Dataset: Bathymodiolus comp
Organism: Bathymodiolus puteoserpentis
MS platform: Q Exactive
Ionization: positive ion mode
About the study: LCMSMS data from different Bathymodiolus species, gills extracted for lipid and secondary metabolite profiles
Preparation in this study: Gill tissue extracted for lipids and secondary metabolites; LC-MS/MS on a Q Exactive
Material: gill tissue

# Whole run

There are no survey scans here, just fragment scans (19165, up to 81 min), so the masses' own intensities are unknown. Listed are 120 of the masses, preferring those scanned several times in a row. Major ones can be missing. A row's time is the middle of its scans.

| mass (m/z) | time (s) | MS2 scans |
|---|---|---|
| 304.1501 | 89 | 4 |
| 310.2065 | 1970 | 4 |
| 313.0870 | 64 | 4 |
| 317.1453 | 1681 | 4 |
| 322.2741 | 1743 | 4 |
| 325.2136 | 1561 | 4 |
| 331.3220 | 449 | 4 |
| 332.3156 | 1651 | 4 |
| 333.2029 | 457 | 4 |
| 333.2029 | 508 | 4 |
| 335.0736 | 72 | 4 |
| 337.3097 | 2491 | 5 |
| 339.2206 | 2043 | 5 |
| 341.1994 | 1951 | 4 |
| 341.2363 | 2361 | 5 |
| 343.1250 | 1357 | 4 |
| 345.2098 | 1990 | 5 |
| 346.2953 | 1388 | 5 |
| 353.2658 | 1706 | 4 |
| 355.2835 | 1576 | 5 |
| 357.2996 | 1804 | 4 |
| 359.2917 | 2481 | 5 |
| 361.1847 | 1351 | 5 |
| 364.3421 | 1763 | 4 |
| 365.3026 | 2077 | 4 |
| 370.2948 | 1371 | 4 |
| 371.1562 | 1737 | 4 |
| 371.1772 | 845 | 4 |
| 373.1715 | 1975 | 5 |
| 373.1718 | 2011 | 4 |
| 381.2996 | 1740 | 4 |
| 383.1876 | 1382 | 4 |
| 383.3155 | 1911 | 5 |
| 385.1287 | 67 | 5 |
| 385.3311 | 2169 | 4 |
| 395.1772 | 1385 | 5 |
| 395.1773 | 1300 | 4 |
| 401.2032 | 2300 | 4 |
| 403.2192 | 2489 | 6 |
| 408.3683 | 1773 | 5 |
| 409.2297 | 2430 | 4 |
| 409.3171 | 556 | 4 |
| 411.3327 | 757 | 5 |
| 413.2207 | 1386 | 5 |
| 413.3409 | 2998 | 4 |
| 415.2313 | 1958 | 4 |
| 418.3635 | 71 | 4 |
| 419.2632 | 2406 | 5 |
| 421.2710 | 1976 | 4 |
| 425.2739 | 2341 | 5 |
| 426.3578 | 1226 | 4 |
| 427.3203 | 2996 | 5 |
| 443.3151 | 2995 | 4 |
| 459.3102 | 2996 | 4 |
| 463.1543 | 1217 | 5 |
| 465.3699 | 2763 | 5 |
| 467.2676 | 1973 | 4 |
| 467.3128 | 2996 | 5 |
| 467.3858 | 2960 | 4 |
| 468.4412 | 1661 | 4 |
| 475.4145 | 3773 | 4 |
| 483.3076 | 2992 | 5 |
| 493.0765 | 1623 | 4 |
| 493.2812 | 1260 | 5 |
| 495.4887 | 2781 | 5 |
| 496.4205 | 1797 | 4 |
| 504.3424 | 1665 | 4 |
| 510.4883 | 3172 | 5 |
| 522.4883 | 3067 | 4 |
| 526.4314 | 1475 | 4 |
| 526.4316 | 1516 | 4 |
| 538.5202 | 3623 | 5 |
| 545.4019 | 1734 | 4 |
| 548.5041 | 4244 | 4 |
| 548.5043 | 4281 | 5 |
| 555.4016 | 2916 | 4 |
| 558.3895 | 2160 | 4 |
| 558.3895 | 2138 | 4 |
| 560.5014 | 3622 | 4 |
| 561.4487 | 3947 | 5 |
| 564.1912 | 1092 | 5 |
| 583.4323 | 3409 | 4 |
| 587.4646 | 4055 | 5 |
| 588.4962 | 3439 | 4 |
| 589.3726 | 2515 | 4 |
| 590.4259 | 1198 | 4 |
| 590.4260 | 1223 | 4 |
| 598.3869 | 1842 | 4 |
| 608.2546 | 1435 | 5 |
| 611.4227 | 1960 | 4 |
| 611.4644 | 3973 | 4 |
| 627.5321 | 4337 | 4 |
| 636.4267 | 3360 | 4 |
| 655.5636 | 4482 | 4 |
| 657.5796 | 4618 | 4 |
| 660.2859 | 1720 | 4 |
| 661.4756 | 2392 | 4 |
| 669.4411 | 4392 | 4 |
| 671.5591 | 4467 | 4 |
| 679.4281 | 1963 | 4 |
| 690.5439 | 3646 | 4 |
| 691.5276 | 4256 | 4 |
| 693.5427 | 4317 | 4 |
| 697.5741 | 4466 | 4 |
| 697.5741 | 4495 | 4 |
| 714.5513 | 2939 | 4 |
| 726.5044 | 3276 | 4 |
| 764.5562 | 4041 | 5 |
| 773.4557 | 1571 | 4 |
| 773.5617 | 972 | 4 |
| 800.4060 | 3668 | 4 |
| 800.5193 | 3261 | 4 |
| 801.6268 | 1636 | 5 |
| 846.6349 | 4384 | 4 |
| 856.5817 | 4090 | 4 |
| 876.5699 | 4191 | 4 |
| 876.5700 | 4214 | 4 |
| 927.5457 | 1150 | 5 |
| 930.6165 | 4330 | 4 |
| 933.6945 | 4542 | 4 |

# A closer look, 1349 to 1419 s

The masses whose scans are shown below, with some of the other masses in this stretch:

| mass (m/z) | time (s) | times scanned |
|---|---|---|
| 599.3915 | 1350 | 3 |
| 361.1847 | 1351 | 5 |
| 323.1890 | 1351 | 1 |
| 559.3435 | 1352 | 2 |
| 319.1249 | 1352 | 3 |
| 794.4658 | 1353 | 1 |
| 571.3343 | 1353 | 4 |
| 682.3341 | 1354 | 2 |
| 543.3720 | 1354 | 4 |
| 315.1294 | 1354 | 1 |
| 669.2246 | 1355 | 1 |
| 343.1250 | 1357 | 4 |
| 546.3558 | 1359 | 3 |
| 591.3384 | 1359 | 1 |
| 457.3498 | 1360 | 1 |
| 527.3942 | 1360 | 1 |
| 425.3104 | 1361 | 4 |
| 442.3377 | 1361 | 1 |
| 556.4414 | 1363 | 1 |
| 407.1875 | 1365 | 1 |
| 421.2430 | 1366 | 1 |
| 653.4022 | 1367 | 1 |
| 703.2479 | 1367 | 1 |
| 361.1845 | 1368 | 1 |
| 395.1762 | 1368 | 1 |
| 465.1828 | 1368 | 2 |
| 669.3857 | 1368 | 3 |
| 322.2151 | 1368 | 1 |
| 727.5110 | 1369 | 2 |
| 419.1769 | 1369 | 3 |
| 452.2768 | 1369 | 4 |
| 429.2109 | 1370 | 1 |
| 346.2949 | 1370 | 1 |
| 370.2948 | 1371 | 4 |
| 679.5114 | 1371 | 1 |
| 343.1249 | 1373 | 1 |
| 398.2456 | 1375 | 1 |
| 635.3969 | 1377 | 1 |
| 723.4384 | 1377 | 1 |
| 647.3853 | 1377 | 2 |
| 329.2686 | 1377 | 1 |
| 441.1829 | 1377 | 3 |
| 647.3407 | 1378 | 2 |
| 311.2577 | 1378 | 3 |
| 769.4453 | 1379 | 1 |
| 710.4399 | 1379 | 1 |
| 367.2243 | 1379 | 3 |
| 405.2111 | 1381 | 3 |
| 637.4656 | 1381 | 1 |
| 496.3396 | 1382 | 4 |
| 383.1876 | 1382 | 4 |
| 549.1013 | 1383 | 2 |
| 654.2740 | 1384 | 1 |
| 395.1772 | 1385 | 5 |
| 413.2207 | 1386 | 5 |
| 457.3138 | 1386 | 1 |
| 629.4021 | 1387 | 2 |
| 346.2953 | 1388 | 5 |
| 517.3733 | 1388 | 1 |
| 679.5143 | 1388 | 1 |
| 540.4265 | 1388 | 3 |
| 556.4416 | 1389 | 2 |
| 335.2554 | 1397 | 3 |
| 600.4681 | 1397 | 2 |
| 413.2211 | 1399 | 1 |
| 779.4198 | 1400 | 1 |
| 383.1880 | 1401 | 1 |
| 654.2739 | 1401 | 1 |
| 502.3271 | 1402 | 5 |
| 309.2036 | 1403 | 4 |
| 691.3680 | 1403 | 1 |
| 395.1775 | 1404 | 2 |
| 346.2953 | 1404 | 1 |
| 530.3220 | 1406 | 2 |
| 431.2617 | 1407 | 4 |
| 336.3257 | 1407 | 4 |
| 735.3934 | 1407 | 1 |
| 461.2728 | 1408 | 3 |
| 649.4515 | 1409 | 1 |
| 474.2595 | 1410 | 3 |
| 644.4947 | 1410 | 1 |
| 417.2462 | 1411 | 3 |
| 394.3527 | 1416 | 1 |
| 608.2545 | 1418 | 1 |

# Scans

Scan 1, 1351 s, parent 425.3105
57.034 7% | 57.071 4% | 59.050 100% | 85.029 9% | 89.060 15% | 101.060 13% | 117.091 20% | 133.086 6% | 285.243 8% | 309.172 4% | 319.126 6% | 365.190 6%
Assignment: [M+H]+ of C21H44O8; best candidate, uncertain: PPG (7), CC(O)COC(C)COC(C)COC(C)COC(C)COC(C)COC(C)CO. Likely class: Organooxygen compounds.
Ranked candidates for C21H44O8 [M+H]+: PPG (7), CC(O)COC(C)COC(C)COC(C)COC(C)COC(C)COC(C)CO, p=0.69; not listed, p=0.31
Peak assignments: 133.086 C6H13O3+; 117.091 C6H13O2+; 101.060 C5H9O2+; 89.060 C4H9O2+; 85.029 C4H5O2+; 59.050 C3H7O+; 57.071 C4H9+; 57.034 C3H5O+

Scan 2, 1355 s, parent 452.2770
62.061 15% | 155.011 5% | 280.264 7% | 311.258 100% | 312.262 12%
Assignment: Lipid: LPE 16:1 (C21H42NO7P, [M+H]+).
Peak assignments: 311.258 C19H35O3+; 280.264 C18H34NO+; 155.011 C3H8O5P+; 62.061 C2H8NO+

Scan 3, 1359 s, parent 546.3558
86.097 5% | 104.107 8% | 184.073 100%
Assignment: lysophosphatidylcholine; LPC 20:3; C28H52NO7P; [M+H]+. The chain is known only by its carbons and double bonds.
Peak assignments: 184.073 C5H15NO4P+; 104.107 C5H14NO+; 86.097 C5H12N+

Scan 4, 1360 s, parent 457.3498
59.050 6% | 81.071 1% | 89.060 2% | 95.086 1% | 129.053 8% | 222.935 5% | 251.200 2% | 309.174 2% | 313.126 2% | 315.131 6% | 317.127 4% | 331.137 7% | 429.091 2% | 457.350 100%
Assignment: By mass alone: 95.086 C7H11+, 89.060 C4H9O2+, 81.071 C6H9+. Often a marker: 89.060 (polyethylene glycol unit); isomers are possible.

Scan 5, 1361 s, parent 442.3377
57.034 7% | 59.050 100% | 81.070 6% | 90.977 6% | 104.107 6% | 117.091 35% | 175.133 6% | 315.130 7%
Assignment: [M+NH4]+ of C21H44O8: PPG (7), CC(O)COC(C)COC(C)COC(C)COC(C)COC(C)COC(C)CO, or an isomer much like it. Likely class: Organooxygen compounds.
Ranked candidates for C21H44O8 [M+NH4]+: PPG (7), CC(O)COC(C)COC(C)COC(C)COC(C)COC(C)COC(C)CO, p=0.33; CC(O)COCC(C)OCC(C)OCC(C)OCC(C)OCC(C)OCC(C)O, p=0.06; not listed, p=0.61
Peak assignments: 175.133 C9H19O3+; 117.091 C6H13O2+; 81.070 C6H9+; 59.050 C3H7O+; 57.034 C3H5O+

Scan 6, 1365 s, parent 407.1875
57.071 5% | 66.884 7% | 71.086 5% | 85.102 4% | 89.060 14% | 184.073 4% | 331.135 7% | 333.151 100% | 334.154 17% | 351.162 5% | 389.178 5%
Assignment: By mass alone: 89.060 C4H9O2+, 57.071 C4H9+.

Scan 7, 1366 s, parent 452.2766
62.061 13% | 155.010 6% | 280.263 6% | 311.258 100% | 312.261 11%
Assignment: Fragments are those of a lysophosphatidylethanolamine. Mass fits LPE 16:1, C21H42NO7P, as [M+H]+. Double-bond position and branching are not determined.
Peak assignments: 155.010 C3H8O5P+; 62.061 C2H8NO+

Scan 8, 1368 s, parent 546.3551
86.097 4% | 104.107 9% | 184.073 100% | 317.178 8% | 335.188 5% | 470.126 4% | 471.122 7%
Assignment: lysophosphatidylcholine; LPC 20:3; C28H52NO7P; [M+H]+.
Peak assignments: 184.073 C5H15NO4P+; 104.107 C5H14NO+; 86.097 C5H12N+

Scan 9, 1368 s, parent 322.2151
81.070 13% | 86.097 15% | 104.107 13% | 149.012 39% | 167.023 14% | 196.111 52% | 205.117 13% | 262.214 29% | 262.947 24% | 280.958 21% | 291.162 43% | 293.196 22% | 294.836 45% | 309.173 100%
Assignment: By mass alone: 104.107 C5H14NO+, 86.097 C5H12N+, 81.070 C6H9+. Often a marker: 86.097 (leucine or isoleucine immonium); isomers are possible.

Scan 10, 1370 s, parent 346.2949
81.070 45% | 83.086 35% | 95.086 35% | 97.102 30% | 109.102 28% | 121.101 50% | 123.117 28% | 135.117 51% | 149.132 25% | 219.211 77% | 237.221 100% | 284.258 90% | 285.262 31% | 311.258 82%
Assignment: The ion is C19H40NO4+. Likely class: Glycerolipids.
Peak assignments: 311.258 C19H35O3+; 284.258 C17H34NO2+; 237.221 C16H29O+; 219.211 C16H27+; 149.132 C11H17+; 135.117 C10H15+; 123.117 C9H15+; 121.101 C9H13+; 109.102 C8H13+; 97.102 C7H13+; 95.086 C7H11+; 83.086 C6H11+; 81.070 C6H9+

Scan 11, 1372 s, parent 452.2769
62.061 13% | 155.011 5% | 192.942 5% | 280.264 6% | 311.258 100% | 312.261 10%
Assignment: Fragments are those of a lysophosphatidylethanolamine. Mass fits LPE 16:1, C21H42NO7P, as [M+H]+.
Peak assignments: 280.264 C18H34NO+; 155.011 C3H8O5P+; 62.061 C2H8NO+

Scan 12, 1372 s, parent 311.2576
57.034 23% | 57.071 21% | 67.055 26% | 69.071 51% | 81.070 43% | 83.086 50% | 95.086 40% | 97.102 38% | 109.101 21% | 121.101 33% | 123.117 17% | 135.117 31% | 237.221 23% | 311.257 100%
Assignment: The ion is C19H35O3+. Likely class: Glycerolipids. Possibly formed in the source.
Peak assignments: 311.257 precursor; 237.221 C16H29O+; 135.117 C10H15+; 123.117 C9H15+; 121.101 C9H13+; 109.101 C8H13+; 97.102 C7H13+; 95.086 C7H11+; 83.086 C6H11+; 81.070 C6H9+; 69.071 C5H9+; 67.055 C5H7+; 57.071 C4H9+; 57.034 C3H5O+

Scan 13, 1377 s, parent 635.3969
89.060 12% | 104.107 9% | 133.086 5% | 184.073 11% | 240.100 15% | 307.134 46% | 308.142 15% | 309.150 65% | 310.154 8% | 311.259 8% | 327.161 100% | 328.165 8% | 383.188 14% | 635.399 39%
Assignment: By mass alone: 104.107 C5H14NO+, 89.060 C4H9O2+.

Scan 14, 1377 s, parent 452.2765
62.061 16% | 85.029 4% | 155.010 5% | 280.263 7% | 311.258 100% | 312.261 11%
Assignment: Level 3: LPE 16:1 | C21H42NO7P | [M+H]+.
Peak assignments: 155.010 C3H8O5P+; 85.029 C4H5O2+; 62.061 C2H8NO+

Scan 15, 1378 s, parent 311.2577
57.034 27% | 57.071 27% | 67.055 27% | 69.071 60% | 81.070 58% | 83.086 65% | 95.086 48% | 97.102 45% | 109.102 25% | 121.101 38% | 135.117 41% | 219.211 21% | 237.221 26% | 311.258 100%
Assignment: The ion is C19H35O3+. Likely class: Glycerolipids. Possibly formed in the source.
Peak assignments: 311.258 precursor; 237.221 C16H29O+; 219.211 C16H27+; 135.117 C10H15+; 121.101 C9H13+; 109.102 C8H13+; 97.102 C7H13+; 95.086 C7H11+; 83.086 C6H11+; 81.070 C6H9+; 69.071 C5H9+; 67.055 C5H7+; 57.071 C4H9+; 57.034 C3H5O+

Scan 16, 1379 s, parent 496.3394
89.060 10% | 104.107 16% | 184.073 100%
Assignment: Lipid: LPC 16:0 (C24H50NO7P, [M+H]+). Branching and the place of the chain on the backbone are not determined.
Peak assignments: 184.073 C5H15NO4P+; 104.107 C5H14NO+

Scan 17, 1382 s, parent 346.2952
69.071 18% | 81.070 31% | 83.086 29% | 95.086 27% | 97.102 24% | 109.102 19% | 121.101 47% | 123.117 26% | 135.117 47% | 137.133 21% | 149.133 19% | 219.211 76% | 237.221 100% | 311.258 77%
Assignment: C19H40NO4+; most likely C19H36O4 as [M+NH4]+. No structure assigned. Likely class: Glycerolipids.
Peak assignments: 237.221 C16H29O+; 219.211 C16H27+; 149.133 C11H17+; 137.133 C10H17+; 135.117 C10H15+; 123.117 C9H15+; 121.101 C9H13+; 109.102 C8H13+; 97.102 C7H13+; 95.086 C7H11+; 83.086 C6H11+; 81.070 C6H9+; 69.071 C5H9+

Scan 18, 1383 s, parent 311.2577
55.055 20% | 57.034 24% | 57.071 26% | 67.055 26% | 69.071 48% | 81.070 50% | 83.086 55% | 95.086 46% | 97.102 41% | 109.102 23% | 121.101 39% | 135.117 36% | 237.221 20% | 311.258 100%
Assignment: The ion is C19H35O3+. Likely class: Glycerolipids.
Peak assignments: 311.258 precursor; 135.117 C10H15+; 121.101 C9H13+; 109.102 C8H13+; 97.102 C7H13+; 95.086 C7H11+; 83.086 C6H11+; 81.070 C6H9+; 69.071 C5H9+; 67.055 C5H7+; 57.071 C4H9+; 57.034 C3H5O+; 55.055 C4H7+

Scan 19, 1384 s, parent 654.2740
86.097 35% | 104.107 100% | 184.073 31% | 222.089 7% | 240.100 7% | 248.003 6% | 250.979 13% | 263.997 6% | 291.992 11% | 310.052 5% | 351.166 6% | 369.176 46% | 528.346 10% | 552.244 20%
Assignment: By mass alone: 104.107 C5H14NO+, 86.097 C5H12N+. Often a marker: 104.107 (choline); isomers are possible.

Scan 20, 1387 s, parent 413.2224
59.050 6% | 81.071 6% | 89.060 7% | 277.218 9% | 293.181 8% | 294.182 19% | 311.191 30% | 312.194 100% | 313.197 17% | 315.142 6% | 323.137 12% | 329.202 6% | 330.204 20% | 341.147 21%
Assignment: By mass alone: 89.060 C4H9O2+.

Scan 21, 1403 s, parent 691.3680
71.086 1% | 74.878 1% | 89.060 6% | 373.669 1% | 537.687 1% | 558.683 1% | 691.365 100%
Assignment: By mass alone: 89.060 C4H9O2+, 71.086 C5H11+. Often a marker: 89.060 (polyethylene glycol unit); isomers are possible. Ranked ion formulas (unconfirmed): C37H55O12+ 0.10.

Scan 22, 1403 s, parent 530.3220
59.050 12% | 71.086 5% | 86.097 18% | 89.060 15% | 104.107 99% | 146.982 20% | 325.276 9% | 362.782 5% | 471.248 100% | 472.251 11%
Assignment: Tentatively the lipid LPC 17:1 (C25H50NO7P, [M+Na]+).
Peak assignments: 471.248 C22H41NaO7P+; 146.982 C2H5NaO4P+; 104.107 C5H14NO+; 86.097 C5H12N+; 71.086 C5H11+; 59.050 C3H7O+

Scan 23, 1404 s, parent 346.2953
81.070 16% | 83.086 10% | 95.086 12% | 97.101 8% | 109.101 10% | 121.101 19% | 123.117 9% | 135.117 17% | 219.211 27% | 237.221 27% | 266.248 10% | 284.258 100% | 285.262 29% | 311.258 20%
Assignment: The ion is C19H40NO4+.

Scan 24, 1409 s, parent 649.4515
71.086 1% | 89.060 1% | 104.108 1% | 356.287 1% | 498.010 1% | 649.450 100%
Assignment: The ion is C32H66NaO11+. This ion alone may not settle the call.

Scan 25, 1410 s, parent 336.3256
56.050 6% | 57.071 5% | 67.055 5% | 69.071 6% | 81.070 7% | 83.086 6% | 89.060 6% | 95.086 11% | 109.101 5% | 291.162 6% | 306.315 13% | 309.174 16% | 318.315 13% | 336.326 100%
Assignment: Best ion formula, uncertain: C22H42NO+.
Peak assignments: 336.326 precursor; 109.101 C8H13+; 95.086 C7H11+; 83.086 C6H11+; 81.070 C6H9+; 69.071 C5H9+; 67.055 C5H7+; 57.071 C4H9+; 56.050 C3H6N+

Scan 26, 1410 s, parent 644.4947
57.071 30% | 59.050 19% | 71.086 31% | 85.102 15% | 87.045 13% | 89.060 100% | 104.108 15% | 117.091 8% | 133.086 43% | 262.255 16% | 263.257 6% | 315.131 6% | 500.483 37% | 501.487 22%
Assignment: [M+NH4]+ of C32H66O11; a weak lead is CCCCCCCCCCCCOCCOCCOCCOCCOCCOCCOCCOCCOCCOCCO or something close to it. Likely class: Organooxygen compounds.
Ranked candidates for C32H66O11 [M+NH4]+: CCCCCCCCCCCCOCCOCCOCCOCCOCCOCCOCCOCCOCCOCCO, p=0.41; CCCCCCCCCCOCC(C)OCC(C)OCCOCCOCCOCCOCCOCCOCCOCCO (in silico), p=0.05; not listed, p=0.54
Peak assignments: 262.255 C18H32N+; 133.086 C6H13O3+; 117.091 C6H13O2+; 89.060 C4H9O2+; 87.045 C4H7O2+; 85.102 C6H13+; 71.086 C5H11+; 59.050 C3H7O+; 57.071 C4H9+

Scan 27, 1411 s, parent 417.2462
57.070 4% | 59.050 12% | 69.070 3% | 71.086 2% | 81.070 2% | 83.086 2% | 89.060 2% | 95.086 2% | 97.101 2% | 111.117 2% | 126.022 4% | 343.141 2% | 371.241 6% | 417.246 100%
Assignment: By mass alone: 111.117 C8H15+, 97.101 C7H13+, 95.086 C7H11+, 89.060 C4H9O2+, 83.086 C6H11+, 81.070 C6H9+, 71.086 C5H11+, 69.070 C5H9+, 57.070 C4H9+. Often a marker: 89.060 (polyethylene glycol unit); isomers are possible.

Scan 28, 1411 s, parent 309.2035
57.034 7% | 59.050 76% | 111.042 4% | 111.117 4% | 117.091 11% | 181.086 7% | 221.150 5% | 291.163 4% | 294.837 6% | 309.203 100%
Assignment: [M+Na]+ of C16H30O4; best candidate, uncertain: 2,2,4-Trimethyl-1,3-pentadienol diisobutyrate, CC(C)C(=O)OCC(C)(C)C(OC(=O)C(C)C)C(C)C.
Ranked candidates for C16H30O4 [M+Na]+: 2,2,4-Trimethyl-1,3-pentadienol diisobutyrate, CC(C)C(=O)OCC(C)(C)C(OC(=O)C(C)C)C(C)C, p=0.52; not listed, p=0.48
Peak assignments: 309.203 precursor; 117.091 C6H13O2+; 111.117 C8H15+; 111.042 C4H8NaO2+; 59.050 C3H7O+; 57.034 C3H5O+

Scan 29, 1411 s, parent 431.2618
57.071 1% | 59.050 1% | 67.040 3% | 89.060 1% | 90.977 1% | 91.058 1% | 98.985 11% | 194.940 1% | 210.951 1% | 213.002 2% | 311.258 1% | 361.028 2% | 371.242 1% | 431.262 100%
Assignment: C20H40NaO8+; most likely C20H40O8 as [M+Na]+. No structure assigned. This ion alone may not settle the call.
Peak assignments: 431.262 precursor; 371.242 C18H36NaO6+; 311.258 C17H36NaO3+; 89.060 C4H9O2+; 59.050 C3H7O+; 57.071 C4H9+

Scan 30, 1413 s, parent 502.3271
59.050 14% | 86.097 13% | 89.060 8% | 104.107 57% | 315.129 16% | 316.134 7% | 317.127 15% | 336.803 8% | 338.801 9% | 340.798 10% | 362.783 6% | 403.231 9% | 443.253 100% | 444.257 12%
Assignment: C24H50NNaO6P+; most likely C24H50NO6P as [M+Na]+. No structure assigned. Likely class: Glycerophospholipids.
Peak assignments: 443.253 C21H41NaO6P+; 104.107 C5H14NO+; 86.097 C5H12N+; 59.050 C3H7O+

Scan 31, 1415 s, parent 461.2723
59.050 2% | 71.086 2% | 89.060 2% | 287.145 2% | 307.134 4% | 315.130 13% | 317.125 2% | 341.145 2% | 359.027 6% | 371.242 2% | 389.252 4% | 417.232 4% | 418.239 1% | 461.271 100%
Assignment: Best ion formula, uncertain: C21H42NaO9+. This scan alone may not settle the call.

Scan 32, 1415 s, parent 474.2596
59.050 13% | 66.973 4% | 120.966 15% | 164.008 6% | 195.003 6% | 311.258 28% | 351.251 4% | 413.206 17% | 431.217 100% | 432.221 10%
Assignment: Tentatively the lipid LPE 16:1 (C21H42NO7P, [M+Na]+).
Peak assignments: 431.217 C19H37NaO7P+; 351.251 C19H36NaO4+; 195.003 C3H9NaO6P+; 164.008 C2H8NNaO4P+; 59.050 C3H7O+

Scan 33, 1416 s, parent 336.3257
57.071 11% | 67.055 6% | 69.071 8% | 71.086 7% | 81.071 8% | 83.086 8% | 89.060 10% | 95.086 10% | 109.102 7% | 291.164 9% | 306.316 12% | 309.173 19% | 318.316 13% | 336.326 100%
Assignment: Best ion formula, uncertain: C22H42NO+.
Peak assignments: 336.326 precursor; 318.316 C22H40N+; 306.316 C21H40N+; 109.102 C8H13+; 95.086 C7H11+; 83.086 C6H11+; 81.071 C6H9+; 71.086 C5H11+; 69.071 C5H9+; 67.055 C5H7+; 57.071 C4H9+

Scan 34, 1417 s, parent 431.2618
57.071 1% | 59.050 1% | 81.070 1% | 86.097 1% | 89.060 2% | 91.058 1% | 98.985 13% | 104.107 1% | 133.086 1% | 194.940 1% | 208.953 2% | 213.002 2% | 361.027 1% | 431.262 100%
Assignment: C20H40NaO8+; most likely C20H40O8 as [M+Na]+. No structure assigned. This ion alone may not settle the call.
Peak assignments: 431.262 precursor; 133.086 C6H13O3+; 89.060 C4H9O2+; 81.070 C6H9+; 59.050 C3H7O+; 57.071 C4H9+

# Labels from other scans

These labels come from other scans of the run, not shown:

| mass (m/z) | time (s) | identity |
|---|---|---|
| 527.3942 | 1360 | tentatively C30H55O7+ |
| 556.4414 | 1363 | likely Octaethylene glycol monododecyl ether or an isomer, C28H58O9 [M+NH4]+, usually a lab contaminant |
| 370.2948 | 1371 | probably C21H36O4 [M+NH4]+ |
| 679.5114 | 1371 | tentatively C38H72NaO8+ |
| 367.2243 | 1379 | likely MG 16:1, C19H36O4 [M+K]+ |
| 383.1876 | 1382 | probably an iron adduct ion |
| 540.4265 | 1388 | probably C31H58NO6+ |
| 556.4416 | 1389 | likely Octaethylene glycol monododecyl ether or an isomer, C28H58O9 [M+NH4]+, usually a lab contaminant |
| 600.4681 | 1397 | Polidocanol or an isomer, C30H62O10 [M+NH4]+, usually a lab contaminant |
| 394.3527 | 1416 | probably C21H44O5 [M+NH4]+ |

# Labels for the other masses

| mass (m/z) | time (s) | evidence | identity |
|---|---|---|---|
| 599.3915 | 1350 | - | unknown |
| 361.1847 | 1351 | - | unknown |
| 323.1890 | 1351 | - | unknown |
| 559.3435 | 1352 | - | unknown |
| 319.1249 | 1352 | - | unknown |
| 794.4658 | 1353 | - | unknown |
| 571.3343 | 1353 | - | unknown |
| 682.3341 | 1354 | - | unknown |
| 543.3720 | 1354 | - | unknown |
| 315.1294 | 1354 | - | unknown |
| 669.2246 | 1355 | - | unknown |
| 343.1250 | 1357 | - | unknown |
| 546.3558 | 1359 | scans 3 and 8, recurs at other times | LPC 20:3, C28H52NO7P [M+H]+ (perhaps background, or a peak's tail) |
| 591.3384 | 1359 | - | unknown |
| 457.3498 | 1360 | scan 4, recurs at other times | unknown (perhaps background, or a peak's tail) |
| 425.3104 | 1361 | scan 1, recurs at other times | tentatively PPG (7), C21H44O8 [M+H]+, usually a lab contaminant (perhaps background, or a peak's tail) |
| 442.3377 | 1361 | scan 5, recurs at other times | PPG (7) or an isomer, C21H44O8 [M+NH4]+, usually a lab contaminant (perhaps background, or a peak's tail) |
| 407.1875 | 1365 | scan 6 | unknown |
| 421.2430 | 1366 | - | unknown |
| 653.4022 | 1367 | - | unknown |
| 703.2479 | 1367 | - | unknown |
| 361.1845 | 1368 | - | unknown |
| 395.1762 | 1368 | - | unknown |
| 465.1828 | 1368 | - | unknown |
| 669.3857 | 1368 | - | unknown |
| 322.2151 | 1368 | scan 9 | unknown |
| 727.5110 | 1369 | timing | probably [2M+Na]+ of the molecule that gives 370.2948 (C21H36O4) |
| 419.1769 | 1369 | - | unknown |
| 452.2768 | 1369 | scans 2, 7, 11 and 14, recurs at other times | LPE 16:1, C21H42NO7P [M+H]+ (perhaps background, or a peak's tail) |
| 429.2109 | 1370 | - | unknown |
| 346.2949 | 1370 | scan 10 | C19H40NO4+ |
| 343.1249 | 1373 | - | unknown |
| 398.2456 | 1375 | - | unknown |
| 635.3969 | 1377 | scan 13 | unknown |
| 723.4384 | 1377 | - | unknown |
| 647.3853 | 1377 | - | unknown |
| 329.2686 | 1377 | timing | probably [M+H]+ of the molecule that gives 367.2243 (likely MG 16:1) |
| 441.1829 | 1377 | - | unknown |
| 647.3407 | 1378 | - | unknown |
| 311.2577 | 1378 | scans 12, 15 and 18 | C19H35O3+ |
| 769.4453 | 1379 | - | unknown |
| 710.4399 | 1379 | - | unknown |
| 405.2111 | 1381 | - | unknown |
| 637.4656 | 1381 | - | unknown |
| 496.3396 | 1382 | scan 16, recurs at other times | LPC 16:0, C24H50NO7P [M+H]+ (perhaps background, or a peak's tail) |
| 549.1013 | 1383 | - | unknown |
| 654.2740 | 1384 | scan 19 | unknown |
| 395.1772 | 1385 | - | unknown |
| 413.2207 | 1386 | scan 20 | unknown |
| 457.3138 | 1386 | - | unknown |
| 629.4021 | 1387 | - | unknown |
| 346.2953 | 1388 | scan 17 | probably C19H36O4 [M+NH4]+ |
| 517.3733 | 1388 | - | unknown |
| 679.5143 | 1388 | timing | probably [2M+Na]+ of the molecule that gives 346.2953 (C19H36O4) |
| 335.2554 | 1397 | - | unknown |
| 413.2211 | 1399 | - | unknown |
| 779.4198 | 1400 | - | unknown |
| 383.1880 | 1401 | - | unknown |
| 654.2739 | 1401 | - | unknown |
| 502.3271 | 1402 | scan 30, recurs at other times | probably C24H50NO6P [M+Na]+ (perhaps background, or a peak's tail) |
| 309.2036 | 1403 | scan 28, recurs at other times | tentatively 2,2,4-Trimethyl-1,3-pentadienol diisobutyrate, C16H30O4 [M+Na]+, usually a lab contaminant (perhaps background, or a peak's tail) |
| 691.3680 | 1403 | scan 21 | unknown |
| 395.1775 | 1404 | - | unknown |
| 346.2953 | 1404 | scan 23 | probably C19H40NO4+ |
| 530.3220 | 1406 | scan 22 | tentatively LPC 17:1, C25H50NO7P [M+Na]+, often an added standard |
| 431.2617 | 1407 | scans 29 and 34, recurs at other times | probably C20H40O8 [M+Na]+ (perhaps background, or a peak's tail) |
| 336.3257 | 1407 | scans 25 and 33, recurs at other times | tentatively C22H42NO+ (perhaps background, or a peak's tail) |
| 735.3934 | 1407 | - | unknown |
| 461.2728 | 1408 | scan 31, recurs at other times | tentatively C21H42NaO9+ (perhaps background, or a peak's tail) |
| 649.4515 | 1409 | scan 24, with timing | probably [M+Na]+ of the molecule that gives 644.4947 (tentatively CCCCCCCCCCCCOCCOCCOCCOCCOCCOCCOCCOCCOCCOCCO or an isomer), usually a lab contaminant |
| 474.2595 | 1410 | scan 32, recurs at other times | tentatively LPE 16:1, C21H42NO7P [M+Na]+ (perhaps background, or a peak's tail) |
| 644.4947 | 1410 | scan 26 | tentatively CCCCCCCCCCCCOCCOCCOCCOCCOCCOCCOCCOCCOCCOCCO or an isomer, C32H66O11 [M+NH4]+, usually a lab contaminant |
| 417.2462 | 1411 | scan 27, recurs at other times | unknown (perhaps background, or a peak's tail) |
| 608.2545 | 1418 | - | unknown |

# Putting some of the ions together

- At 1371 s, 2 masses probably come from one molecule, C21H36O4: 370.2948 [M+NH4]+ and 727.5110 [2M+Na]+.
- At 1379 s, 2 masses probably come from one molecule, likely MG 16:1 (C19H36O4): 367.2243 [M+K]+ and 329.2686 [M+H]+.
- At 1388 s, 2 masses probably come from one molecule, C19H36O4: 346.2953 [M+NH4]+ and 679.5143 [2M+Na]+.
- At 1410 s, 2 masses probably come from one molecule, tentatively CCCCCCCCCCCCOCCOCCOCCOCCOCCOCCOCCOCCOCCOCCO or an isomer (C32H66O11), usually a lab contaminant: 644.4947 [M+NH4]+ and 649.4515 [M+Na]+.